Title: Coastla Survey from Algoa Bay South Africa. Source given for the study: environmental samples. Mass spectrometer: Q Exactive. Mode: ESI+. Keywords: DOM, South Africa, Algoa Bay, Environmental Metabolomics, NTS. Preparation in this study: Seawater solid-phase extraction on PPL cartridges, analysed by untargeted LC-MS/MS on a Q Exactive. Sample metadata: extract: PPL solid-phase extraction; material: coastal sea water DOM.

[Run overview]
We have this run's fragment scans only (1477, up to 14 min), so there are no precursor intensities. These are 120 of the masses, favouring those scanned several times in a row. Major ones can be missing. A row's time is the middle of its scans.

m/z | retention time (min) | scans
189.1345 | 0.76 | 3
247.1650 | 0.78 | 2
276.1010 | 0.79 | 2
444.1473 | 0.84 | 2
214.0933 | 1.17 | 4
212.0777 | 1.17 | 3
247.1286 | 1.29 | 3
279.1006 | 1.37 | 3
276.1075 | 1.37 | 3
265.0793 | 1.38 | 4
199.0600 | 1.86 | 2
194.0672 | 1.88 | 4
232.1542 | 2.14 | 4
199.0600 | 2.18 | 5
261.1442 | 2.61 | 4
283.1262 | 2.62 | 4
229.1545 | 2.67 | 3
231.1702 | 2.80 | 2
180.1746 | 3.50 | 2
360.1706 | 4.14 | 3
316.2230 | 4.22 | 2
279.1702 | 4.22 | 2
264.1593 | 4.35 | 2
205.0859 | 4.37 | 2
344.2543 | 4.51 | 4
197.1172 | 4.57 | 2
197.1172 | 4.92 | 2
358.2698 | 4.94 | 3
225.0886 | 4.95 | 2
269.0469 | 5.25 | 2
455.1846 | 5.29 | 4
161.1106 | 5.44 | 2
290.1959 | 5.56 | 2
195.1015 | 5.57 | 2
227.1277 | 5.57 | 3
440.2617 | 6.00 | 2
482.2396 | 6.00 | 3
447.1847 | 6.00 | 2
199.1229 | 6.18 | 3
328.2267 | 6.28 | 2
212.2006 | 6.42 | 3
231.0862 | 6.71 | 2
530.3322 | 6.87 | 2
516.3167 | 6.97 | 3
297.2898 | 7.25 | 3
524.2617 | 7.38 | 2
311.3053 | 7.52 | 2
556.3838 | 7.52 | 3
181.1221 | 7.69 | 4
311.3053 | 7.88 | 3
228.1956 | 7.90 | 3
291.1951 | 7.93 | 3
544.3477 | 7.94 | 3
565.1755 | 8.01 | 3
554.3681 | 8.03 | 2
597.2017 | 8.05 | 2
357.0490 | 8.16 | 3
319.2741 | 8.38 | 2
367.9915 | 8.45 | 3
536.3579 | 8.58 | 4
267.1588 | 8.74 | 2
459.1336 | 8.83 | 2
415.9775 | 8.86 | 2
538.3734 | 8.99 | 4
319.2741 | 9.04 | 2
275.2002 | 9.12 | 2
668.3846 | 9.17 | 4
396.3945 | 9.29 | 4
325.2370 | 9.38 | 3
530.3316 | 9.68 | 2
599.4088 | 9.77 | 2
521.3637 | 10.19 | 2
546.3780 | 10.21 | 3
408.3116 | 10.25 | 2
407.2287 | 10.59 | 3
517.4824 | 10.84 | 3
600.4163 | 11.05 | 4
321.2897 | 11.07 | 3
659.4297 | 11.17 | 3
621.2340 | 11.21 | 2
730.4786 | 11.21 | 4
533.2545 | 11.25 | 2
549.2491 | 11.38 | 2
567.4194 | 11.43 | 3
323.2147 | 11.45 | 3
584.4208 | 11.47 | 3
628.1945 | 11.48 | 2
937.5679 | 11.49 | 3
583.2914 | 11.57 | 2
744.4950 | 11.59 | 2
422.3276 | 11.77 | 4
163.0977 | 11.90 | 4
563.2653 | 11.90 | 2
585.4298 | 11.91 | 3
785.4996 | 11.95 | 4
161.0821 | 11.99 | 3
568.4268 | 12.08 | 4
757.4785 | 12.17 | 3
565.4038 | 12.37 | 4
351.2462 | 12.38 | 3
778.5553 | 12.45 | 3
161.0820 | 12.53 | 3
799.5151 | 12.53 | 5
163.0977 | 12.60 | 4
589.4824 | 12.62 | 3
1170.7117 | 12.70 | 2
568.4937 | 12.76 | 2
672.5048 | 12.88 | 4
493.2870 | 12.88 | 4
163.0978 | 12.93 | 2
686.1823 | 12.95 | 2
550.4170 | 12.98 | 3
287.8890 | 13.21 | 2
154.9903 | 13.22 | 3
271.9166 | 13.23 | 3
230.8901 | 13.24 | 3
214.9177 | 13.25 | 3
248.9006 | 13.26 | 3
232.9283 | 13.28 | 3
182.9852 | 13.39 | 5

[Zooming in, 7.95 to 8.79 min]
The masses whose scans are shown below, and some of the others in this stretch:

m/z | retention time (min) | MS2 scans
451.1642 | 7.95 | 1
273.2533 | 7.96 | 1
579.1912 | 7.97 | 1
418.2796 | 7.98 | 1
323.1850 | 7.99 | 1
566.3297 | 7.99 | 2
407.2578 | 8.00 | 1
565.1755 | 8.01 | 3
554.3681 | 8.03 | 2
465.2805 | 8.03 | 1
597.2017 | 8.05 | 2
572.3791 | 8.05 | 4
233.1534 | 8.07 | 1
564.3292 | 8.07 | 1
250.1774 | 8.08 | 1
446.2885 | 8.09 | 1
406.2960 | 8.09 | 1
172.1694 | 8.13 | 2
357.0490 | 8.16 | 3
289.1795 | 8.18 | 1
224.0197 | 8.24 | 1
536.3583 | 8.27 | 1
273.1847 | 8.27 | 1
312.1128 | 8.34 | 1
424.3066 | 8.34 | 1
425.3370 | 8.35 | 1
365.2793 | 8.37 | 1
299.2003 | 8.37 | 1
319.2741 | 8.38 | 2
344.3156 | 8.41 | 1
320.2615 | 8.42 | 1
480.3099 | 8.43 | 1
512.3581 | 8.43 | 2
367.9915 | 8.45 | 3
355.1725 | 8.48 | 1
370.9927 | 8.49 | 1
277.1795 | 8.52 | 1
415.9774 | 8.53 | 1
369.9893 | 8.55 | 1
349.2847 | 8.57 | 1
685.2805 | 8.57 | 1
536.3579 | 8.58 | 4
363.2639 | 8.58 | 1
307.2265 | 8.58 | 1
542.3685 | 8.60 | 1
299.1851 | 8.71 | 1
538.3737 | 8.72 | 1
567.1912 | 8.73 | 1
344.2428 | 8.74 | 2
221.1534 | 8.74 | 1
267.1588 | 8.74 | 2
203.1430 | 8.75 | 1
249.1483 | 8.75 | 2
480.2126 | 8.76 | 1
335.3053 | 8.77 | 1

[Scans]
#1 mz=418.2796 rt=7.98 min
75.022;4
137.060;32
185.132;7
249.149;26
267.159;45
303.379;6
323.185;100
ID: Ranked ion formulas (unconfirmed): C21H40NO7+, score 0.42. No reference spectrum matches.

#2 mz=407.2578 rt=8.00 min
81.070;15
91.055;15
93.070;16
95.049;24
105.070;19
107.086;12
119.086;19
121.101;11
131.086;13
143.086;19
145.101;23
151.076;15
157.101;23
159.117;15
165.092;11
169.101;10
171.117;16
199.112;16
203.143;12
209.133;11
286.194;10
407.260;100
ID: Best ion formula, uncertain: C27H35O3+.
Peaks: 81.070 C6H9+; 91.055 C7H7+; 93.070 C7H9+; 95.049 C6H7O+; 105.070 C8H9+; 107.086 C8H11+; 119.086 C9H11+; 121.101 C9H13+; 131.086 C10H11+; 143.086 C11H11+; 145.101 C11H13+; 151.076 C9H11O2+; 157.101 C12H13+; 159.117 C12H15+; 165.092 C10H13O2+; 169.101 C13H13+; 171.117 C13H15+; 199.112 C14H15O+; 203.143 C14H19O+; 209.133 C16H17+; 286.194 C19H26O2+•; 407.260 precursor

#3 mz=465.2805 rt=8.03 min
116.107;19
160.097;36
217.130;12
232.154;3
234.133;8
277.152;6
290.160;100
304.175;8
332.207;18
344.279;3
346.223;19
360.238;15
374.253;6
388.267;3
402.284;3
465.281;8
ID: Small ions: 160.097 C7H14NO3+, 116.107 C6H14NO+. Ranked ion formulas (unconfirmed): C21H41N2O9+, score 0.46. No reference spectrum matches.

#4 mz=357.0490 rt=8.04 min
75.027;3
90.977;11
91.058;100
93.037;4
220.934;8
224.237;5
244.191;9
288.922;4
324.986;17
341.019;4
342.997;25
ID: Ranked ion formulas (unconfirmed): C15H18ClN2O2S2+, score 0.09. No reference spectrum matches.

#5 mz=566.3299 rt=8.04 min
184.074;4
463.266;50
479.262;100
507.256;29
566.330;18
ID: Precursor loses C3H9N to 507.256. Ranked ion formulas (unconfirmed): C28H49NNaO9+, score 0.37. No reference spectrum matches.

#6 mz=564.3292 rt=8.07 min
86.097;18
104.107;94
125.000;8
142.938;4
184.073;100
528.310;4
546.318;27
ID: Ion C27H51NO9P+, likely [M+H]+ of C27H50NO9P; structure open.
Peaks: 86.097 C5H12N+; 104.107 C5H14NO+; 125.000 C2H6O4P+; 184.073 C5H15NO4P+; 528.310 C27H47NO7P+ (loss of 2 H2O); 546.318 C27H49NO8P+ (loss of H2O)

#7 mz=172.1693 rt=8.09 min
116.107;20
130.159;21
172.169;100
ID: Ion C10H22NO+, likely [M+H]+ of C10H21NO; structure open.
Possible structures for C10H21NO [M+H]+ (probability): N,N-Dibutylacetamide, CCCCN(CCCC)C(C)=O 0.39; not listed 0.61
Peaks: 116.107 C6H14NO+ (loss of C4H8); 130.159 C8H20N+ (loss of C2H2O); 172.169 precursor

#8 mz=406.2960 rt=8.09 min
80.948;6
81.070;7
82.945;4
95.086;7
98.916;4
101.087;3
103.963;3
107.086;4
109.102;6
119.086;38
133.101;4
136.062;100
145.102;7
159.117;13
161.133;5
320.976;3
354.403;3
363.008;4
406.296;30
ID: Ranked ion formulas (unconfirmed): C25H36N5+, score 0.83. If C25H36N5+: peaks explained: 161.133 C12H17+, 159.117 C12H15+, 145.102 C11H13+, 136.062 C5H6N5+, 119.086 C9H11+, 109.102 C8H13+, 95.086 C7H11+, 81.070 C6H9+. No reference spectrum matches.

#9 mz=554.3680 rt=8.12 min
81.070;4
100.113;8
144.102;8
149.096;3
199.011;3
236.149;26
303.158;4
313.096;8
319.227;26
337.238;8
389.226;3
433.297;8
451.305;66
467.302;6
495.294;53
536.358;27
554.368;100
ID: Level 4: C30H52NO8+.
Peaks: 81.070 C6H9+; 100.113 C6H14N+; 144.102 C7H14NO2+; 149.096 C10H13O+; 236.149 C10H22NO5+; 319.227 C20H31O3+; 337.238 C20H33O4+; 433.297 C29H39NO2+•; 451.305 C26H43O6+; 467.302 C26H43O7+ (loss of C4H9NO); 495.294 C27H43O8+ (loss of C3H9N); 536.358 C30H50NO7+ (loss of H2O); 554.368 precursor

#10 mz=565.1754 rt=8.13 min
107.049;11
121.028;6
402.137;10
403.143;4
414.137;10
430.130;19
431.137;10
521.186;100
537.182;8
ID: Precursor loses CO2 to 521.186. Small ions: 107.049 C7H7O+. No confident formula. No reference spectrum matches.

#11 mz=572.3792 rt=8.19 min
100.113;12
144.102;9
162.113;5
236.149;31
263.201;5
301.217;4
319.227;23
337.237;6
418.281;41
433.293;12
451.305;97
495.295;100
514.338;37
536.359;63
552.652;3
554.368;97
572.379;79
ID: Formula only (level 4): C30H53NO9, [M+H]+.
Peaks: 100.113 C6H14N+; 144.102 C7H14NO2+; 162.113 C7H16NO3+; 236.149 C10H22NO5+; 263.201 C17H27O2+; 301.217 C20H29O2+; 319.227 C20H31O3+; 337.237 C20H33O4+; 418.281 C21H40NO7+; 451.305 C26H43O6+; 495.295 C27H43O8+; 514.338 C27H48NO8+ (loss of C3H6O); 536.359 C30H50NO7+ (loss of 2 H2O); 554.368 C30H52NO8+ (loss of H2O); 572.379 precursor

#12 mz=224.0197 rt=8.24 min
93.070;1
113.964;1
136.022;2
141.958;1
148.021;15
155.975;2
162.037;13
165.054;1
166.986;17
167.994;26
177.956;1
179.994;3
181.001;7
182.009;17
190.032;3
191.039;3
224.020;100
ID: [M+H]+ of C10H9NOS2, probably 1-(1,3-benzothiazol-2-ylsulfanyl)propan-2-one, CC(=O)CSc1nc2ccccc2s1.
Possible structures for C10H9NOS2 [M+H]+ (probability): 1-(1,3-benzothiazol-2-ylsulfanyl)propan-2-one, CC(=O)CSc1nc2ccccc2s1 0.76; not listed 0.24
Peaks: 93.070 C7H9+; 136.022 C7H6NS+ (*c1nc2ccccc2s1); 148.021 C8H6NS+ (loss of C2H4OS); 162.037 C9H8NS+ (loss of CH2OS); 166.986 C7H5NS2+•; 167.994 C7H6NS2+ (*Sc1nc2ccccc2s1); 179.994 C8H6NS2+ (loss of C2H4O); 181.001 C8H7NS2+•; 182.009 C8H8NS2+ (loss of C2H2O); 190.032 C10H8NOS+ (loss of H2S); 191.039 C10H9NOS+•; 224.020 precursor

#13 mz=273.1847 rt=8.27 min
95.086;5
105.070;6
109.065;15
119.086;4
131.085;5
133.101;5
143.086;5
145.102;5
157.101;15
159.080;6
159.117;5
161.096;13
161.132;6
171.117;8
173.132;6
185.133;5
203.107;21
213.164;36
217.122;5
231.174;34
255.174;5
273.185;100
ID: Ion formula C18H25O2+; adduct and structure open.
Peaks: 95.086 C7H11+; 105.070 C8H9+; 109.065 C7H9O+; 119.086 C9H11+; 131.085 C10H11+; 133.101 C10H13+; 143.086 C11H11+; 145.102 C11H13+; 157.101 C12H13+; 159.080 C11H11O+; 159.117 C12H15+; 161.096 C11H13O+; 161.132 C12H17+; 171.117 C13H15+; 173.132 C13H17+; 185.133 C14H17+ (loss of C4H8O2); 203.107 C13H15O2+ (loss of C5H10); 213.164 C16H21+ (loss of C2H4O2); 217.122 C14H17O2+ (loss of C4H8); 231.174 C16H23O+ (loss of C2H2O); 255.174 C18H23O+ (loss of H2O); 273.185 precursor

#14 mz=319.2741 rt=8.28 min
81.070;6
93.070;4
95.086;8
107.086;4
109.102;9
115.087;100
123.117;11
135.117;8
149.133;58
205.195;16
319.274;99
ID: Ion C20H35N2O+, likely [M+H]+ of C20H34N2O; structure open.
Possible structures for C20H34N2O [M+H]+ (probability): CC(C)=CCCC(C)=CCCC(C)=CCNC(=O)C1CCCN1 (in silico) 0.12; C=C1CCCC2(C)CCC(C(C)C)C(NC(=O)C3CCCN3)C12 (in silico) 0.04; not listed 0.84
Peaks: 81.070 C6H9+; 95.086 C7H11+; 109.102 C8H13+; 115.087 C5H11N2O+; 123.117 C9H15+; 135.117 C10H15+; 149.133 C11H17+; 205.195 C15H25+; 319.274 precursor

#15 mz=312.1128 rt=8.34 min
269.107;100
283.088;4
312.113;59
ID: [M+H]+ of C20H13N3O, probably OC1=NCc2c1c1c3ccccc3[nH]c1c1[nH]c3ccccc3c21.
Possible structures for C20H13N3O [M+H]+ (probability): OC1=NCc2c1c1c3ccccc3[nH]c1c1[nH]c3ccccc3c21 0.79; not listed 0.21
Peaks: 269.107 C19H13N2+ (loss of HNCO); 312.113 precursor

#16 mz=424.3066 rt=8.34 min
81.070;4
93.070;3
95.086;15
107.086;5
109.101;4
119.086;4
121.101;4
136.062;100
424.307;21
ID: Ion C25H38N5O+, likely [M+H]+ of C25H37N5O; structure open.
Peaks: 81.070 C6H9+; 95.086 C7H11+; 107.086 C8H11+; 136.062 C5H6N5+; 424.307 precursor

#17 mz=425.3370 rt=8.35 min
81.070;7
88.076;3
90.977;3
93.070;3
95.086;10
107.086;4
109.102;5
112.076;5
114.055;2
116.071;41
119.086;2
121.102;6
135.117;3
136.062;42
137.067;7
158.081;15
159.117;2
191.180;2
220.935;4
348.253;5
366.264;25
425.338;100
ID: Precursor loses C3H9N to 366.264. Small ions: 158.081 C7H12NO3+, 136.062 C5H6N5+, 135.117 C10H15+, 121.102 C9H13+, 116.071 C5H10NO2+, 114.055 C5H8NO2+, 112.076 C6H10NO+, 109.102 C8H13+, 107.086 C8H11+, 95.086 C7H11+, 93.070 C7H9+, 88.076 C4H10NO+, 81.070 C6H9+. No confident formula. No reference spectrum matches.

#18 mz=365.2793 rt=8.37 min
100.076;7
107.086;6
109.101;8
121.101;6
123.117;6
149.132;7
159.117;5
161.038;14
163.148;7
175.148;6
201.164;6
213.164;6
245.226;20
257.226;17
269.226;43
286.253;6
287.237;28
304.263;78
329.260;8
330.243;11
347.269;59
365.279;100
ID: Ion C21H37N2O3+, likely [M+H]+ of C21H36N2O3; structure open.
Peaks: 100.076 C5H10NO+; 107.086 C8H11+; 109.101 C8H13+; 121.101 C9H13+; 123.117 C9H15+; 149.132 C11H17+; 159.117 C12H15+; 163.148 C12H19+; 175.148 C13H19+; 201.164 C15H21+; 245.226 C18H29+; 257.226 C19H29+; 269.226 C20H29+; 286.253 C20H32N+ (loss of CH5NO3); 287.237 C20H31O+ (loss of CH6N2O2); 304.263 C20H34NO+ (loss of CH3NO2); 329.260 C21H33N2O+ (loss of 2 H2O); 330.243 C21H32NO2+ (loss of H2O + NH3); 347.269 C21H35N2O2+ (loss of H2O); 365.279 precursor

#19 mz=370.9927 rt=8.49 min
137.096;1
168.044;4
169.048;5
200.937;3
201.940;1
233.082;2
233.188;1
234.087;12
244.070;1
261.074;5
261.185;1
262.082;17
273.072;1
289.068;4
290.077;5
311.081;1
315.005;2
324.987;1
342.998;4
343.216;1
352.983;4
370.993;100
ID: Precursor loses H2O to 352.983, CO to 342.998. Small ions: 137.096 C9H13O+. No confident formula. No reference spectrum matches.

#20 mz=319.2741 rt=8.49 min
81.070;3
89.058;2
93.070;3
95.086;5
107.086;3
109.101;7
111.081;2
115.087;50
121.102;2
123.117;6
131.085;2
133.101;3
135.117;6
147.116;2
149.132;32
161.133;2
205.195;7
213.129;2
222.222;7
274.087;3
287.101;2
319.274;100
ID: Ion C20H35N2O+, likely [M+H]+ of C20H34N2O; structure open.
Possible structures for C20H34N2O [M+H]+ (probability): CC(C)=CCCC(C)=CCCC(C)=CCNC(=O)C1CCCN1 (in silico) 0.12; C=C1CCCC2(C)CCC(C(C)C)C(NC(=O)C3CCCN3)C12 (in silico) 0.04; not listed 0.84
Peaks: 81.070 C6H9+; 93.070 C7H9+; 95.086 C7H11+; 107.086 C8H11+; 109.101 C8H13+; 111.081 C7H11O+; 115.087 C5H11N2O+; 121.102 C9H13+; 123.117 C9H15+; 131.085 C10H11+; 133.101 C10H13+; 135.117 C10H15+; 147.116 C11H15+; 149.132 C11H17+; 161.133 C12H17+; 205.195 C15H25+; 222.222 C15H28N+ (loss of C5H7NO); 319.274 precursor

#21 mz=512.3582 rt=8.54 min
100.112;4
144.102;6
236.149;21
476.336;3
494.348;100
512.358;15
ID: Ion C28H50NO7+, likely [M+H]+ of C28H49NO7; structure open.
Peaks: 100.112 C6H14N+; 144.102 C7H14NO2+; 236.149 C10H22NO5+; 494.348 C28H48NO6+ (loss of H2O); 512.358 precursor

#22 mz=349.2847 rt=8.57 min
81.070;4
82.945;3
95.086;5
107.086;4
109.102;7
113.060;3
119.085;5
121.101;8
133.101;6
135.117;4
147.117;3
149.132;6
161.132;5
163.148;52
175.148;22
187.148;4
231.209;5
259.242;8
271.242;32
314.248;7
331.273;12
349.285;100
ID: Ion C21H37N2O2+, likely [M+H]+ of C21H36N2O2; structure open.
Possible structures for C21H36N2O2 [M+H]+ (probability): CC12CCC(O)CC1CCC1C2CCC2(C)C(NC(=O)CN)CCC12 0.18; CC12CCC(NC(N)=O)CC1CCC1C2CCC2(C)C1CCC2(C)O (in silico) 0.06; CC(=O)NNC1CCC2C3CCC4CC(O)CCC4(C)C3CCC12C (in silico) 0.03; not listed 0.73
Peaks: 81.070 C6H9+; 95.086 C7H11+; 107.086 C8H11+; 109.102 C8H13+; 113.060 C6H9O2+; 119.085 C9H11+; 121.101 C9H13+; 133.101 C10H13+; 135.117 C10H15+; 147.117 C11H15+; 149.132 C11H17+; 161.132 C12H17+; 163.148 C12H19+; 175.148 C13H19+; 187.148 C14H19+; 259.242 C19H31+ (loss of C2H6N2O2); 271.242 C20H31+ (loss of CH6N2O2); 314.248 C21H32NO+ (loss of H2O + NH3); 349.285 precursor

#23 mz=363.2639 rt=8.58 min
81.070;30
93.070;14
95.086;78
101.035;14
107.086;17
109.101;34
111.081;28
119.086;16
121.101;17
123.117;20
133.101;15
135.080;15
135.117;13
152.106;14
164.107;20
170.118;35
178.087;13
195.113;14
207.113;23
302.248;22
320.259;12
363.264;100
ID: Ion formula C21H35N2O3+; adduct and structure open.
Peaks: 81.070 C6H9+; 93.070 C7H9+; 95.086 C7H11+; 101.035 C3H5N2O2+; 107.086 C8H11+; 109.101 C8H13+; 111.081 C7H11O+; 119.086 C9H11+; 121.101 C9H13+; 123.117 C9H15+; 133.101 C10H13+; 135.080 C9H11O+; 135.117 C10H15+; 152.106 C9H14NO+; 164.107 C10H14NO+; 170.118 C9H16NO2+; 178.087 C10H12NO2+; 195.113 C10H15N2O2+; 207.113 C11H15N2O2+; 302.248 C20H32NO+ (loss of CH3NO2); 320.259 C20H34NO2+ (loss of HNCO); 363.264 precursor

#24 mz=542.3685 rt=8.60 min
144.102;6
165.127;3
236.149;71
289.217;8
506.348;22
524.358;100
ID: Best ion formula, uncertain: C29H52NO8+.
Peaks: 144.102 C7H14NO2+; 236.149 C10H22NO5+; 289.217 C19H29O2+; 506.348 C29H48NO6+ (loss of 2 H2O); 524.358 C29H50NO7+ (loss of H2O)

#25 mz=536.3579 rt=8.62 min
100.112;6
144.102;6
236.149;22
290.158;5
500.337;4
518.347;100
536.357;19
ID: Best ion formula, uncertain: C30H50NO7+.
Peaks: 100.112 C6H14N+; 144.102 C7H14NO2+; 236.149 C10H22NO5+; 518.347 C30H48NO6+ (loss of H2O); 536.357 precursor

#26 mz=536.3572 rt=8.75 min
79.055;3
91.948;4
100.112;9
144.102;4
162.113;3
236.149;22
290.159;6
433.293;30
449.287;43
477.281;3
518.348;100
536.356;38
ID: Precursor loses H2O to 518.348. Small ions: 100.112 C6H14N+. No confident formula. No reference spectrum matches.

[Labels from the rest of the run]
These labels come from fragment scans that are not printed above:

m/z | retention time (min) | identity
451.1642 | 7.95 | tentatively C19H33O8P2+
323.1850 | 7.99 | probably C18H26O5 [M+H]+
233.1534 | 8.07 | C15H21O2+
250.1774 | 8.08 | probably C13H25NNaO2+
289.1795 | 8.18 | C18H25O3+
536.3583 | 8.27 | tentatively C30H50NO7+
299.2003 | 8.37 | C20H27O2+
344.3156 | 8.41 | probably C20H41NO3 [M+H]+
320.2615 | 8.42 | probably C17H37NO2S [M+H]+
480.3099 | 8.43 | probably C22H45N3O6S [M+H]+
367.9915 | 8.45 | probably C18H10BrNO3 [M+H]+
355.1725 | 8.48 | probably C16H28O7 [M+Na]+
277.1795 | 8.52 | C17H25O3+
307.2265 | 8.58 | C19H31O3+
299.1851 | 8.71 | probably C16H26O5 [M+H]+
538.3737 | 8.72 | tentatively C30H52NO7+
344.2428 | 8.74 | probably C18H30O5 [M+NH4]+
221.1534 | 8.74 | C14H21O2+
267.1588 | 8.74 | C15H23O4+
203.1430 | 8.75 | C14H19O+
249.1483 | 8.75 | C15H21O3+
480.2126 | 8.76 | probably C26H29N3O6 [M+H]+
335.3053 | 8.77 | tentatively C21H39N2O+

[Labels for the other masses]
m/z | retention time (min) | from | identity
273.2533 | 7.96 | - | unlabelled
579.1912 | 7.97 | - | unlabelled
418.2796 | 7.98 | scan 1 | unlabelled
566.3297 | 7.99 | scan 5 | unlabelled
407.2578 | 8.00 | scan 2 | tentatively C27H35O3+
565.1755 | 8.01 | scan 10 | unlabelled
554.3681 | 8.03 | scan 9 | C30H52NO8+
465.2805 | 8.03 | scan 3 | unlabelled
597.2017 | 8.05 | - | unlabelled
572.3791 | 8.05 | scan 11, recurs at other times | probably C30H53NO9 [M+H]+ (perhaps background, or a peak's tail)
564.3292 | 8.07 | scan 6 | probably C27H50NO9P [M+H]+
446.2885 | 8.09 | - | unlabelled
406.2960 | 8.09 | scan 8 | unlabelled
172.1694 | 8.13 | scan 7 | probably C10H21NO [M+H]+
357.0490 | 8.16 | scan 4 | unlabelled
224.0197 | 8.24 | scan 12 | likely 1-(1,3-benzothiazol-2-ylsulfanyl)propan-2-one, C10H9NOS2 [M+H]+, usually a lab contaminant
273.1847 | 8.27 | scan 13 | C18H25O2+
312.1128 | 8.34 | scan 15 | likely OC1=NCc2c1c1c3ccccc3[nH]c1c1[nH]c3ccccc3c21, C20H13N3O [M+H]+
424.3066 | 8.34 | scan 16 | probably C25H37N5O [M+H]+
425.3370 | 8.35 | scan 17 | unlabelled
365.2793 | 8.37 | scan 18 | probably C21H36N2O3 [M+H]+
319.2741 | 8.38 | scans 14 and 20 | probably C20H34N2O [M+H]+
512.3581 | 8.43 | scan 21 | probably C28H49NO7 [M+H]+
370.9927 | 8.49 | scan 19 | unlabelled
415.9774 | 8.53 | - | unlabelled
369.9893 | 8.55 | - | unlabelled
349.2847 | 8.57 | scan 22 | probably C21H36N2O2 [M+H]+
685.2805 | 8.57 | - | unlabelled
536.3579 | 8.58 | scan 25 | tentatively C30H50NO7+
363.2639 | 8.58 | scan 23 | C21H35N2O3+
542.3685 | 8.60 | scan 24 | tentatively C29H52NO8+
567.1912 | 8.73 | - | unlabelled